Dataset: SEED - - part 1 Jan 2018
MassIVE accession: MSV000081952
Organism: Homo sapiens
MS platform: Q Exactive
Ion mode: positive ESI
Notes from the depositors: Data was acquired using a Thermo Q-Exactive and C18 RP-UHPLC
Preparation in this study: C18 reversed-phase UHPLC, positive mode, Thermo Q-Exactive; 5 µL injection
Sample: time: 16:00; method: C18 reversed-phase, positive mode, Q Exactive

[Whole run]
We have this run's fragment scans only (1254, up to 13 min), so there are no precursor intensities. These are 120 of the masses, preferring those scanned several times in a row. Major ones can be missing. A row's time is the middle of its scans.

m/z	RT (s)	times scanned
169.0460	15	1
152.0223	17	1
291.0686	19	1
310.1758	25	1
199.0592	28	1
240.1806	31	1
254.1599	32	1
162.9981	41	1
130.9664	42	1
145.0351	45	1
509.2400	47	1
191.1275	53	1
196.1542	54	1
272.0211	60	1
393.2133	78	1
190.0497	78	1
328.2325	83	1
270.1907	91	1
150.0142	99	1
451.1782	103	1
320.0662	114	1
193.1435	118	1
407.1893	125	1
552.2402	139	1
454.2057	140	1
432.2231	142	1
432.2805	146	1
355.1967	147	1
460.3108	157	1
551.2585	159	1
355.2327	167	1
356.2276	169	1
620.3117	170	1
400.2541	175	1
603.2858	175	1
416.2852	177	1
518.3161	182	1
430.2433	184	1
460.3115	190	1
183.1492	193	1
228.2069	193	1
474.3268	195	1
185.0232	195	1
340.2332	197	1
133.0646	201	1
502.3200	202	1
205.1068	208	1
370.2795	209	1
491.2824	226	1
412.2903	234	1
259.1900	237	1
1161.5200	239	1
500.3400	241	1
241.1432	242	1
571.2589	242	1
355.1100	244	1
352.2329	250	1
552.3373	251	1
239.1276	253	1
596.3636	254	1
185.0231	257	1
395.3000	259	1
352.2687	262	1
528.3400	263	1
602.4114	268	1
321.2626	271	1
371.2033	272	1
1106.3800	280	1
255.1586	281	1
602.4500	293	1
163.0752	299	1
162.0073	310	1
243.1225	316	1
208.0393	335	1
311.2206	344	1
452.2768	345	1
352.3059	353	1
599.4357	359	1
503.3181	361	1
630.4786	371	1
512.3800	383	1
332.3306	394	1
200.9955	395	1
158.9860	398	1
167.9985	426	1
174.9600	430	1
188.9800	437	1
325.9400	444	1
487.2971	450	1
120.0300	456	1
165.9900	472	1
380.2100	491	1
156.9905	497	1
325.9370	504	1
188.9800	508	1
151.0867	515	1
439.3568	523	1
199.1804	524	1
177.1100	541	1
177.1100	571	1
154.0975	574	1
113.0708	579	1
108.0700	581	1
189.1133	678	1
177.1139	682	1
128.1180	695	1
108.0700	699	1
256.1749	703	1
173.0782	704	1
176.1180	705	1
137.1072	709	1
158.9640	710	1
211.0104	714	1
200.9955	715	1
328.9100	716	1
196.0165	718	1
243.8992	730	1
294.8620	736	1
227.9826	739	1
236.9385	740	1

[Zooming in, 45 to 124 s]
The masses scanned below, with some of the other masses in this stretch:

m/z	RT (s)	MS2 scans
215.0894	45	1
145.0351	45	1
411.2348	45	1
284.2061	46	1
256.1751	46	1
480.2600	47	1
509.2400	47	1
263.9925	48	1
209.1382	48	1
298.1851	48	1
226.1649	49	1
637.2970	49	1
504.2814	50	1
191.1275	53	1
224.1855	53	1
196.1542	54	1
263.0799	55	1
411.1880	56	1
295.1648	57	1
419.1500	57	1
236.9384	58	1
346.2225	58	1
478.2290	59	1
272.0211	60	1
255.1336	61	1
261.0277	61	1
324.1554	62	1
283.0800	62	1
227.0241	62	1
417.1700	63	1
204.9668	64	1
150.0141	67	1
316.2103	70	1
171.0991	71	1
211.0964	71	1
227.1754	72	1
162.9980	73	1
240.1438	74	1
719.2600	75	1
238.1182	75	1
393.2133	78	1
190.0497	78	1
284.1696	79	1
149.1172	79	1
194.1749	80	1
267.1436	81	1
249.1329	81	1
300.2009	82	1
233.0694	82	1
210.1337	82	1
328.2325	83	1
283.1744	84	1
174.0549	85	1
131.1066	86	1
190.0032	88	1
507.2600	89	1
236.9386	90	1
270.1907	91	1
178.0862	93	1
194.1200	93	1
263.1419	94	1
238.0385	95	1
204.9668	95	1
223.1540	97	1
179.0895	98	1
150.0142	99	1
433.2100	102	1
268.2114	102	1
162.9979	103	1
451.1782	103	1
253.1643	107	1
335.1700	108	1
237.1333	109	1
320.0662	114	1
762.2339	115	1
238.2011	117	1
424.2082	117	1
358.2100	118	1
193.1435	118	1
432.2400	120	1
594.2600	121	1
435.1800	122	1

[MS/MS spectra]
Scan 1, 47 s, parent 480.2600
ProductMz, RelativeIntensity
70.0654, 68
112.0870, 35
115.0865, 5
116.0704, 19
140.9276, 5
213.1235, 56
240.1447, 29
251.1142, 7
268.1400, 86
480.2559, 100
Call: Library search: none. Tentative formulas, best first: C26H34N5O4+, score 0.23. Low-mass fragments fit 116.0704 C5H10NO2+, 115.0865 C5H11N2O+, 112.0870 C5H10N3+, 70.0654 C4H8N+. Possible markers: 70.0654 (proline immonium).

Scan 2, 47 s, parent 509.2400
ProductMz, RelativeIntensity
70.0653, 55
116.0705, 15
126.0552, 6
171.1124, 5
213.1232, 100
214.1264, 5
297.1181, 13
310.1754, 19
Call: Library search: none. No formula scored well. Low-mass fragments fit 126.0552 C6H8NO2+, 116.0705 C5H10NO2+, 70.0653 C4H8N+. Possible markers: 70.0653 (proline immonium).

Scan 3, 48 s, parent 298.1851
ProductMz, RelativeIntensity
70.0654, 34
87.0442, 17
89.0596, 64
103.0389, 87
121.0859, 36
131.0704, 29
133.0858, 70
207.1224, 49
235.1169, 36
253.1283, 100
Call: Ion formula C12H28NO7+; adduct and structure open. Estimated probability 1.00.
Peak formulas, by exact mass:
- 87.0442 C4H7O2+
- 89.0596 C4H9O2+
- 103.0389 C4H7O3+
- 121.0859 C5H13O3+
- 131.0704 C6H11O3+
- 133.0858 C6H13O3+
- 207.1224 C9H19O5+ (loss of C3H9NO2)
- 235.1169 C10H19O6+
- 253.1283 C10H21O7+ (loss of C2H7N)

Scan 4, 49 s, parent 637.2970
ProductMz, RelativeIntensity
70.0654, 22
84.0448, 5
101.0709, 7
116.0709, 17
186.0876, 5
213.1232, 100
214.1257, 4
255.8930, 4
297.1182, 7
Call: Ion formula probably C32H41N6O8+. Estimated probability 0.53.
Peak formulas, by exact mass:
- 70.0654 C4H8N+
- 84.0448 C4H6NO+
- 101.0709 C4H9N2O+
- 116.0709 C5H10NO2+
- 186.0876 C7H12N3O3+
- 213.1232 C10H17N2O3+
- 297.1182 C12H17N4O5+

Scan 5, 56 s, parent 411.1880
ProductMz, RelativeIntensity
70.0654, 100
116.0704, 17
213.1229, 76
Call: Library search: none. No formula scored well. Low-mass fragments fit 116.0704 C5H10NO2+, 70.0654 C4H8N+. Possible markers: 70.0654 (proline immonium).

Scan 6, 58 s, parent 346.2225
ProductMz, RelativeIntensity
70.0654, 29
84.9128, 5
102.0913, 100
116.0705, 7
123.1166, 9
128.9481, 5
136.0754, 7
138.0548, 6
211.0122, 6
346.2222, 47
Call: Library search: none. Tentative formulas, best first: C17H32NO6+, score 0.86. Under C17H32NO6+: assigned product ions: 138.0548 C7H8NO2+, 136.0754 C8H10NO+, 123.1166 C9H15+, 116.0705 C5H10NO2+, 102.0913 C5H12NO+, 70.0654 C4H8N+.

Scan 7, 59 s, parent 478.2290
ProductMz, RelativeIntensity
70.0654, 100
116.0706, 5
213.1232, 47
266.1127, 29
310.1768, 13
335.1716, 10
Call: Likely formula C22H31N5O7 ([M+H]+, ion C22H32N5O7+). Estimated probability 0.97.
Peak formulas, by exact mass:
- 70.0654 C4H8N+
- 116.0706 C5H10NO2+
- 213.1232 C10H17N2O3+
- 266.1127 C12H16N3O4+
- 310.1768 C15H24N3O4+
- 335.1716 C16H23N4O4+
Candidates for C22H31N5O7 [M+H]+, with the chance of each:
- O=C1CCC(C(=O)NCC(=O)N2CCCC2C(=O)N2CCCC2C(=O)N2CCCC2C(=O)O)N1 (in silico), p=20%
- none of these, p=80%

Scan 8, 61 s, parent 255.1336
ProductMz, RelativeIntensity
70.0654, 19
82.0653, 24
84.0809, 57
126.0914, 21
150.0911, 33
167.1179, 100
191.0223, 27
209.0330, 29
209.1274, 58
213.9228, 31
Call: Ion formula C12H19N2O4+; adduct and structure open. Estimated probability 0.98.
Peak formulas, by exact mass:
- 70.0654 C4H8N+
- 82.0653 C5H8N+
- 84.0809 C5H10N+
- 126.0914 C7H12NO+
- 150.0911 C9H12NO+
- 167.1179 C9H15N2O+ (loss of C3H4O3)

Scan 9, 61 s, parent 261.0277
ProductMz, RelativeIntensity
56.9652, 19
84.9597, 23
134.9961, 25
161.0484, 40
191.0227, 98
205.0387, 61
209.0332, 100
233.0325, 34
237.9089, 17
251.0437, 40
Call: Probably not a sample metabolite as such: calcium adduct ion, CaC8H13O7+. Estimated probability 0.77.

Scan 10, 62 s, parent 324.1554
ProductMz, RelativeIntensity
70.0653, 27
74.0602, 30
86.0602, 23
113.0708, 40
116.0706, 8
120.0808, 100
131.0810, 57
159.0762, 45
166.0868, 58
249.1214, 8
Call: [M+H]+ of C15H21N3O5; a weak lead is Gly-Thr-Phe, CC(O)C(NC(=O)CN)C(=O)NC(Cc1ccccc1)C(=O)O or something close to it. Estimated probability 0.60.
Peak formulas, by exact mass:
- 70.0653 C4H8N+
- 74.0602 C3H8NO+
- 86.0602 C4H8NO+
- 113.0708 C5H9N2O+
- 116.0706 C5H10NO2+
- 120.0808 C8H10N+
- 131.0810 C5H11N2O2+
- 159.0762 C6H11N2O3+
- 166.0868 C9H12NO2+

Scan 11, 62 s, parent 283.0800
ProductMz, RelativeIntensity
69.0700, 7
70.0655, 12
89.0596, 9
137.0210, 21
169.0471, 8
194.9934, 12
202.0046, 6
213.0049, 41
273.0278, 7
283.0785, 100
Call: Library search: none. No formula scored well. Low-mass fragments fit 89.0596 C4H9O2+, 70.0655 C4H8N+, 69.0700 C5H9+. Possible markers: 89.0596 (polyethylene glycol unit), 70.0655 (proline immonium).

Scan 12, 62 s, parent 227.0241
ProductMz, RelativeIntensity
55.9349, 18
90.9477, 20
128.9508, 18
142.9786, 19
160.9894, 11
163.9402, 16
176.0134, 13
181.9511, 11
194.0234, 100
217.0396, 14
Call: Reads as inorganic or metal-containing ion. Estimated probability 0.80.

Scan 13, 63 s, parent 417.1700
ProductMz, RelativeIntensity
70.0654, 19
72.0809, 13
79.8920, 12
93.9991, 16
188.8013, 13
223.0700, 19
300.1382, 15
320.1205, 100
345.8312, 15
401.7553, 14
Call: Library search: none. No formula scored well. Low-mass fragments fit 72.0809 C4H10N+, 70.0654 C4H8N+. Possible markers: 70.0654 (proline immonium).

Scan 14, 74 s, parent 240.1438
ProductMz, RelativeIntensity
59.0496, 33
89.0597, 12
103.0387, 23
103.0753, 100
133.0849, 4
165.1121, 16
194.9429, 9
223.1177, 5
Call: Ion formula C9H22NO6+; adduct and structure open. Estimated probability 0.99.
Peak formulas, by exact mass:
- 59.0496 C3H7O+
- 89.0597 C4H9O2+
- 103.0387 C4H7O3+
- 103.0753 C5H11O2+
- 165.1121 C7H17O4+ (loss of C2H5NO2)
- 223.1177 C9H19O6+ (loss of NH3)

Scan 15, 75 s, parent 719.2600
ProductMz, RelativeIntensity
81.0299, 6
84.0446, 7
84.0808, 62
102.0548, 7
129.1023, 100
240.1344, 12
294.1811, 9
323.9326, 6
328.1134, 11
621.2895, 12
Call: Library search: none. No formula scored well. Low-mass fragments fit 129.1023 C6H13N2O+, 102.0548 C4H8NO2+, 84.0808 C5H10N+, 84.0446 C4H6NO+. Possible markers: 84.0808 (lysine or pipecolate immonium).

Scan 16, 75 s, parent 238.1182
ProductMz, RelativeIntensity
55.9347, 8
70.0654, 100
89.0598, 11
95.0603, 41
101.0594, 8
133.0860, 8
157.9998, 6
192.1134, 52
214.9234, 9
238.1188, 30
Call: Likely formula C11H15N3O3 ([M+H]+, ion C11H16N3O3+). Estimated probability 0.96.
Peak formulas, by exact mass:
- 70.0654 C4H8N+
- 95.0603 C5H7N2+
- 101.0594 C5H9O2+
- 192.1134 C10H14N3O+ (loss of CH2O2)
- 238.1188 precursor

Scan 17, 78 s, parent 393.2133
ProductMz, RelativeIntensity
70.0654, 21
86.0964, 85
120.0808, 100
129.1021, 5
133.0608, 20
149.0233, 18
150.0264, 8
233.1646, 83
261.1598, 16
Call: [M+H]+ of C19H28N4O5; a weak lead is Leu-Phe-Asn, CC(C)CC(N)C(=O)NC(Cc1ccccc1)C(=O)NC(CC(N)=O)C(=O)O or something close to it. Estimated probability 0.52.
Peak formulas, by exact mass:
- 70.0654 C4H8N+
- 86.0964 C5H12N+
- 120.0808 C8H10N+
- 129.1021 C6H13N2O+
- 133.0608 C4H9N2O3+
- 149.0233 C8H5O3+
- 233.1646 C14H21N2O+
- 261.1598 C15H21N2O2+
Candidates for C19H28N4O5 [M+H]+, with the chance of each:
- Leu-Phe-Asn, CC(C)CC(N)C(=O)NC(Cc1ccccc1)C(=O)NC(CC(N)=O)C(=O)O, p=8%
- Ile-Phe-Asn, CCC(C)C(N)C(=O)NC(Cc1ccccc1)C(=O)NC(CC(N)=O)C(=O)O, p=4%
- none of these, p=88%

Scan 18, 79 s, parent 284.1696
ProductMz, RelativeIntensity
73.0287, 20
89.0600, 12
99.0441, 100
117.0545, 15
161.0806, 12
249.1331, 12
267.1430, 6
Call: Likely formula C11H22O7 ([M+NH4]+, ion C11H26NO7+). Estimated probability 1.00.
Peak formulas, by exact mass:
- 73.0287 C3H5O2+
- 89.0600 C4H9O2+
- 99.0441 C5H7O2+
- 117.0545 C5H9O3+
- 249.1331 C11H21O6+ (loss of H2O + NH3)
- 267.1430 C11H23O7+ (loss of NH3)
Candidates for C11H22O7 [M+NH4]+, with the chance of each:
- O=C(O)CCOCCOCCOCCOCCO (in silico), p=10%
- O=C(CCOCCOCCOCCO)OCCO (in silico), p=5%
- none of these, p=85%

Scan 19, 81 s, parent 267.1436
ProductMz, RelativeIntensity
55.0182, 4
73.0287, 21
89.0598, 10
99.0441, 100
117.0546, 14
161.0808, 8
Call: Appears at about the same time as scan 18, and together they fit one molecule, C11H22O7, as [M+NH4]+ there and [M+H]+ here. That would make the ion C11H23O7+.
Peak formulas, by exact mass:
- 55.0182 C3H3O+
- 73.0287 C3H5O2+
- 89.0598 C4H9O2+
- 99.0441 C5H7O2+
- 117.0546 C5H9O3+
- 161.0808 C7H13O4+

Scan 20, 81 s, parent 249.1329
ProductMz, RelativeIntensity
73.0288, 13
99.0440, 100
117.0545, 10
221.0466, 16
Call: Comes out with scan 18, and together they fit one molecule, C11H22O7, as [M+NH4]+ there and [M+H-H2O]+ here. The ion is then C11H21O6+.
Peak formulas, by exact mass:
- 73.0288 C3H5O2+
- 99.0440 C5H7O2+
- 117.0545 C5H9O3+
Candidates for C11H20O6 [M+H]+, with the chance of each:
- 2-[2-[2-(2-hydroxyethoxy)ethoxy]ethoxy]ethyl prop-2-enoate, C=CC(=O)OCCOCCOCCOCCO, p=23%
- O=C1CCOCCOCCOCCOCCO1 (in silico), p=4%
- none of these, p=73%

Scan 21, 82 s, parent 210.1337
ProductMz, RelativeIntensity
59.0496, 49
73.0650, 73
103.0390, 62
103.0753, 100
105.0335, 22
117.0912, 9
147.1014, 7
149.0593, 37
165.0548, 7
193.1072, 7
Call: Likely formula C8H16O5 ([M+NH4]+, ion C8H20NO5+). Estimated probability 0.99.
Peak formulas, by exact mass:
- 59.0496 C3H7O+
- 73.0650 C4H9O+
- 103.0390 C4H7O3+
- 103.0753 C5H11O2+
- 105.0335 C7H5O+
- 117.0912 C6H13O2+ (loss of C2H7NO3)
- 147.1014 C7H15O3+ (loss of CH5NO2)
- 193.1072 C8H17O5+ (loss of NH3)

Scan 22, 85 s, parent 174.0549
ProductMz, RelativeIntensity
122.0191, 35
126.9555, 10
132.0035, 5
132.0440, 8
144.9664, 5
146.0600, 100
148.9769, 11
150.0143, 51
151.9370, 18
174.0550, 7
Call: Likely formula C10H7NO2 ([M+H]+, ion C10H8NO2+). Much of the strong signal is not assigned to this ion.

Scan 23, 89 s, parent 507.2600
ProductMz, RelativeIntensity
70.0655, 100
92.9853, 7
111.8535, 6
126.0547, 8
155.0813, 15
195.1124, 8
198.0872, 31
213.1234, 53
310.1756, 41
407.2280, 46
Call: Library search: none. Tentative formulas, best first: C28H35N4O5+, score 0.19. Low-mass fragments fit 155.0813 C7H11N2O2+, 70.0655 C4H8N+. Possible markers: 70.0655 (proline immonium).

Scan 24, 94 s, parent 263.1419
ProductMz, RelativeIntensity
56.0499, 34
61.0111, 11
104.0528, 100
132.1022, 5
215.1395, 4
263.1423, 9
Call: Likely formula C11H22N2O3S ([M+H]+, ion C11H23N2O3S+). Estimated probability 0.99. Class: Carboxylic acids and derivatives.
Peak formulas, by exact mass:
- 56.0499 C3H6N+
- 61.0111 C2H5S+
- 104.0528 C4H10NS+
- 132.1022 C6H14NO2+
- 215.1395 C10H19N2O3+ (loss of CH4S)
- 263.1423 precursor

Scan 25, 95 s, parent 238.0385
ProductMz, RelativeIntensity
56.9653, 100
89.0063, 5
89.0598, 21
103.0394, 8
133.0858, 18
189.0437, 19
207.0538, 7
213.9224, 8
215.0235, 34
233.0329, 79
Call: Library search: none. No formula scored well. Low-mass fragments fit 103.0394 C4H7O3+, 89.0598 C4H9O2+. Possible markers: 89.0598 (polyethylene glycol unit).

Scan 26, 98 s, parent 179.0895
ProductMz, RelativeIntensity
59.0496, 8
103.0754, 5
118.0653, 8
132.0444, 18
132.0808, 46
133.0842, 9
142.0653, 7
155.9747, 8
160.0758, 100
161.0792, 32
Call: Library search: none. No formula scored well. Low-mass fragments fit 103.0754 C5H11O2+.

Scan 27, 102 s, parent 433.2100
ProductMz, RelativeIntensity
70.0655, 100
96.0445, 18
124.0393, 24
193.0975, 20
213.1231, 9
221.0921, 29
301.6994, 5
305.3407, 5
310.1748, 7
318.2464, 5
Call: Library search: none. No formula scored well. Low-mass fragments fit 124.0393 C6H6NO2+, 96.0445 C5H6NO+, 70.0655 C4H8N+. Possible markers: 70.0655 (proline immonium).

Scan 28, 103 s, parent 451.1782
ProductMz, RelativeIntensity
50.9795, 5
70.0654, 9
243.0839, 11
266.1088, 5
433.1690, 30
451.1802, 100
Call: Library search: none. No formula scored well. Mass differences fit H2O to 433.1690. Low-mass fragments fit 70.0654 C4H8N+. Possible markers: 70.0654 (proline immonium).

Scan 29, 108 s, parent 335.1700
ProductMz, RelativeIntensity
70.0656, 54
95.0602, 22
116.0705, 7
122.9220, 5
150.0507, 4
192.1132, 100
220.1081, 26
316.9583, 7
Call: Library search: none. No formula scored well. Low-mass fragments fit 116.0705 C5H10NO2+, 95.0602 C5H7N2+, 70.0656 C4H8N+. Possible markers: 70.0656 (proline immonium).

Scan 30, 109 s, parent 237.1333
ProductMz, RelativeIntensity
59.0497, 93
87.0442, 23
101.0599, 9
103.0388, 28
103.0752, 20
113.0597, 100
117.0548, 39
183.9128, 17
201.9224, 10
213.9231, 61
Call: Likely formula C10H20O6 ([M+H]+, ion C10H21O6+). Estimated probability 0.96.
Peak formulas, by exact mass:
- 59.0497 C3H7O+
- 87.0442 C4H7O2+
- 101.0599 C5H9O2+
- 103.0388 C4H7O3+
- 103.0752 C5H11O2+
- 113.0597 C6H9O2+
- 117.0548 C5H9O3+

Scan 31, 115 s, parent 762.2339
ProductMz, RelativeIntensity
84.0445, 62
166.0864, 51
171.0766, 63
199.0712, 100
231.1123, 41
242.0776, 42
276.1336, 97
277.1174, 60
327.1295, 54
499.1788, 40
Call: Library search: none. No formula scored well. Low-mass fragments fit 171.0766 C7H11N2O3+, 84.0445 C4H6NO+. Possible markers: 84.0445 (glutamate or glutamine fragment).

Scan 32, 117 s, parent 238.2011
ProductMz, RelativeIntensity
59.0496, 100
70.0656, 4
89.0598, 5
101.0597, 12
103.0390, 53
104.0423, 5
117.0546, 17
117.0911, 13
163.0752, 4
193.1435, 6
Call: Likely formula C11H24O4 ([M+NH4]+, ion C11H28NO4+). Estimated probability 0.92.
Peak formulas, by exact mass:
- 59.0496 C3H7O+
- 89.0598 C4H9O2+
- 101.0597 C5H9O2+
- 103.0390 C4H7O3+
- 117.0546 C5H9O3+
- 117.0911 C6H13O2+
- 193.1435 C9H21O4+ (loss of C2H7N)

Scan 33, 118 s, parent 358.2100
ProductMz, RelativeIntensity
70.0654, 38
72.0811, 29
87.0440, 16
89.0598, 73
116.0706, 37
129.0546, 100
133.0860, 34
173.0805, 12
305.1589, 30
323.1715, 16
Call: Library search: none. No formula scored well. Low-mass fragments fit 133.0860 C6H13O3+, 129.0546 C6H9O3+, 116.0706 C5H10NO2+, 89.0598 C4H9O2+, 87.0440 C4H7O2+, 72.0811 C4H10N+, 70.0654 C4H8N+. Possible markers: 133.0860 (polyethylene glycol unit), 89.0598 (polyethylene glycol unit), 70.0654 (proline immonium).

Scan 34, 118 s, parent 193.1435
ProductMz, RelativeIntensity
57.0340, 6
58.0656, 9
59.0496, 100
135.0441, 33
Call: Likely formula C9H20O4 ([M+H]+, ion C9H21O4+). Estimated probability 0.99. Class: Organooxygen compounds.
Peak formulas, by exact mass:
- 57.0340 C3H5O+
- 59.0496 C3H7O+
Candidates for C9H20O4 [M+H]+, with the chance of each:
- 2-[2-(2-hydroxypropoxy)propoxy]propan-1-ol, CC(O)COC(C)COC(C)CO, p=34%
- 3-[3-(3-hydroxypropoxy)propoxy]propan-1-ol, OCCCOCCCOCCCO, p=28%
- 1-[2-(2-hydroxypropoxy)propoxy]propan-2-ol, CC(O)COCC(C)OCC(C)O, p=5%
- none of these, p=33%

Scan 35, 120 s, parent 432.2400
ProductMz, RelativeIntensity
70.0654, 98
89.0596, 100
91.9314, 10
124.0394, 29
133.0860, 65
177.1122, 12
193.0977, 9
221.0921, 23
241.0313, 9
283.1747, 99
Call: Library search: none. No formula scored well. Low-mass fragments fit 133.0860 C6H13O3+, 124.0394 C6H6NO2+, 89.0596 C4H9O2+, 70.0654 C4H8N+. Possible markers: 133.0860 (polyethylene glycol unit), 89.0596 (polyethylene glycol unit), 70.0654 (proline immonium).

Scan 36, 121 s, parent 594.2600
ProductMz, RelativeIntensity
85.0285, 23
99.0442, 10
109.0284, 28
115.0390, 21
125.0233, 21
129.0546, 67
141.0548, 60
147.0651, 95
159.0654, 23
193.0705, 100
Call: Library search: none. No formula scored well. Low-mass fragments fit 159.0654 C7H11O4+, 141.0548 C7H9O3+, 129.0546 C6H9O3+, 125.0233 C6H5O3+, 115.0390 C5H7O3+, 109.0284 C6H5O2+, 99.0442 C5H7O2+, 85.0285 C4H5O2+.

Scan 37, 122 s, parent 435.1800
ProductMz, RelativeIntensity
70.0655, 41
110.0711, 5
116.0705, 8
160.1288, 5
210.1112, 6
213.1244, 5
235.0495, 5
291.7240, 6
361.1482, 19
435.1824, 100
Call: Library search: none. No formula scored well. Low-mass fragments fit 116.0705 C5H10NO2+, 110.0711 C5H8N3+, 70.0655 C4H8N+. Possible markers: 70.0655 (proline immonium).

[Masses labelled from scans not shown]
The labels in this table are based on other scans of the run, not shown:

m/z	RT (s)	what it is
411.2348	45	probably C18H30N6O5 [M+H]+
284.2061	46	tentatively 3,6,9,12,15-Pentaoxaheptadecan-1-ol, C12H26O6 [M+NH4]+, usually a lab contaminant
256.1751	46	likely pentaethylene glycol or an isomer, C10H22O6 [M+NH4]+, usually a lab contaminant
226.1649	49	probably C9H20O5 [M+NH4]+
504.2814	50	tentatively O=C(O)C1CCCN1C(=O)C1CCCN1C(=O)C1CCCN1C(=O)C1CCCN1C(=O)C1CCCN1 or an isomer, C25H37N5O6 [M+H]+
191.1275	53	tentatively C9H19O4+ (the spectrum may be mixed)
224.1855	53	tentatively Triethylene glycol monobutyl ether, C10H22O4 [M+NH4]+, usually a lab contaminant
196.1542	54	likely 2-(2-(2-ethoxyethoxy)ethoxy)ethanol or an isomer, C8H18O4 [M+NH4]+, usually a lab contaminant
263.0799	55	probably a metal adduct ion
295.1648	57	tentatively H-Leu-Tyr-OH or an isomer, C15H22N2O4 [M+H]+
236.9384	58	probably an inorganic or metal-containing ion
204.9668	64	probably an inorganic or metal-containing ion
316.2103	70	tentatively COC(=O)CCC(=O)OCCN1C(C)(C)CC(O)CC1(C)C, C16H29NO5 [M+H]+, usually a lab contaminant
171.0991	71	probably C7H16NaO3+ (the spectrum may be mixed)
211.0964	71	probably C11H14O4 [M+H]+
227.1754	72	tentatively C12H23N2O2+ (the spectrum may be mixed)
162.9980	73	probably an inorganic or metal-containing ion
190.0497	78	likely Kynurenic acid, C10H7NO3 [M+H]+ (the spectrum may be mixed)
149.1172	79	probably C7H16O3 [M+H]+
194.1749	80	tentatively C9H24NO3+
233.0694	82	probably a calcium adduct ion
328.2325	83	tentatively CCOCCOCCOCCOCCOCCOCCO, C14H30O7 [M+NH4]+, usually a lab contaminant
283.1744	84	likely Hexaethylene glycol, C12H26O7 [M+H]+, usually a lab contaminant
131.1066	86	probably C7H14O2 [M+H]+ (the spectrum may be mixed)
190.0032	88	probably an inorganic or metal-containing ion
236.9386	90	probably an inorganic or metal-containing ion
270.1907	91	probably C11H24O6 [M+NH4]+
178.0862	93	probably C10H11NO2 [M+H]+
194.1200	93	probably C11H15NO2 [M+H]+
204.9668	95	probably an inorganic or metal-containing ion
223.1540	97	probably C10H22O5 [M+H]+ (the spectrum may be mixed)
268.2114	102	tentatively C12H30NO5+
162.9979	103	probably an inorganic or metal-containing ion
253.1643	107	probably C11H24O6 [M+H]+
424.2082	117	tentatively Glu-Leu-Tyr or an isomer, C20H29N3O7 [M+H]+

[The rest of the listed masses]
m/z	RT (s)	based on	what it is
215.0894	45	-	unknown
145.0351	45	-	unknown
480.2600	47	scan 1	unknown
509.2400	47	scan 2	unknown
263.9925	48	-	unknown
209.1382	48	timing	probably [M+H]+ of the molecule that gives 226.1649 (C9H20O5)
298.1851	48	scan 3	C12H28NO7+
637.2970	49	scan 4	tentatively C32H41N6O8+
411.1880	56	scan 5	unknown
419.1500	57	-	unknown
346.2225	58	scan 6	unknown
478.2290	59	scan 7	probably C22H31N5O7 [M+H]+
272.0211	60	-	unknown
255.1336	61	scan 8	C12H19N2O4+
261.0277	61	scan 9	probably a calcium adduct ion
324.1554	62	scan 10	tentatively Gly-Thr-Phe or an isomer, C15H21N3O5 [M+H]+
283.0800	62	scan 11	unknown
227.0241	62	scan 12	probably an inorganic or metal-containing ion
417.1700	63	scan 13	unknown
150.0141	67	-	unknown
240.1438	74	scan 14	C9H22NO6+
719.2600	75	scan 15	unknown
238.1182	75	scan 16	probably C11H15N3O3 [M+H]+
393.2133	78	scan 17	tentatively Leu-Phe-Asn or an isomer, C19H28N4O5 [M+H]+
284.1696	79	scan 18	probably C11H22O7 [M+NH4]+
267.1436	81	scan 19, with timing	probably [M+H]+ of the molecule that gives 284.1696 (C11H22O7)
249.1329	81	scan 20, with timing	probably [M+H-H2O]+ of the molecule that gives 284.1696 (C11H22O7)
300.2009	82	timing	probably [M+NH4]+ of the molecule that gives 283.1744 (likely Hexaethylene glycol), usually a lab contaminant
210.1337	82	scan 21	probably C8H16O5 [M+NH4]+
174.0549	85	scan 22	probably C10H7NO2 [M+H]+ (the spectrum may be mixed)
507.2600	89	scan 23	unknown
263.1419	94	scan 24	probably C11H22N2O3S [M+H]+
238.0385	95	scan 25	unknown
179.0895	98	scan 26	unknown
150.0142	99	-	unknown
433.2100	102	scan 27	unknown
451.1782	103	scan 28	unknown
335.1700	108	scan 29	unknown
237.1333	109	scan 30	probably C10H20O6 [M+H]+
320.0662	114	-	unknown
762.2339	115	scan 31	unknown
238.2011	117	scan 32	probably C11H24O4 [M+NH4]+
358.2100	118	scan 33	unknown
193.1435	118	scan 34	probably C9H20O4 [M+H]+
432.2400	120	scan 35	unknown
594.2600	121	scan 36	unknown
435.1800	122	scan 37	unknown

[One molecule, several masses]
- At 49 s, 2 masses probably come from one molecule, C9H20O5: 226.1649 [M+NH4]+ and 209.1382 [M+H]+.
- At 79 s, 3 masses probably come from one molecule, C11H22O7: 284.1696 [M+NH4]+, 267.1436 [M+H]+ and 249.1329 [M+H-H2O]+.
- At 84 s, 2 masses probably come from one molecule, likely Hexaethylene glycol (C12H26O7), usually a lab contaminant: 283.1744 [M+H]+ and 300.2009 [M+NH4]+.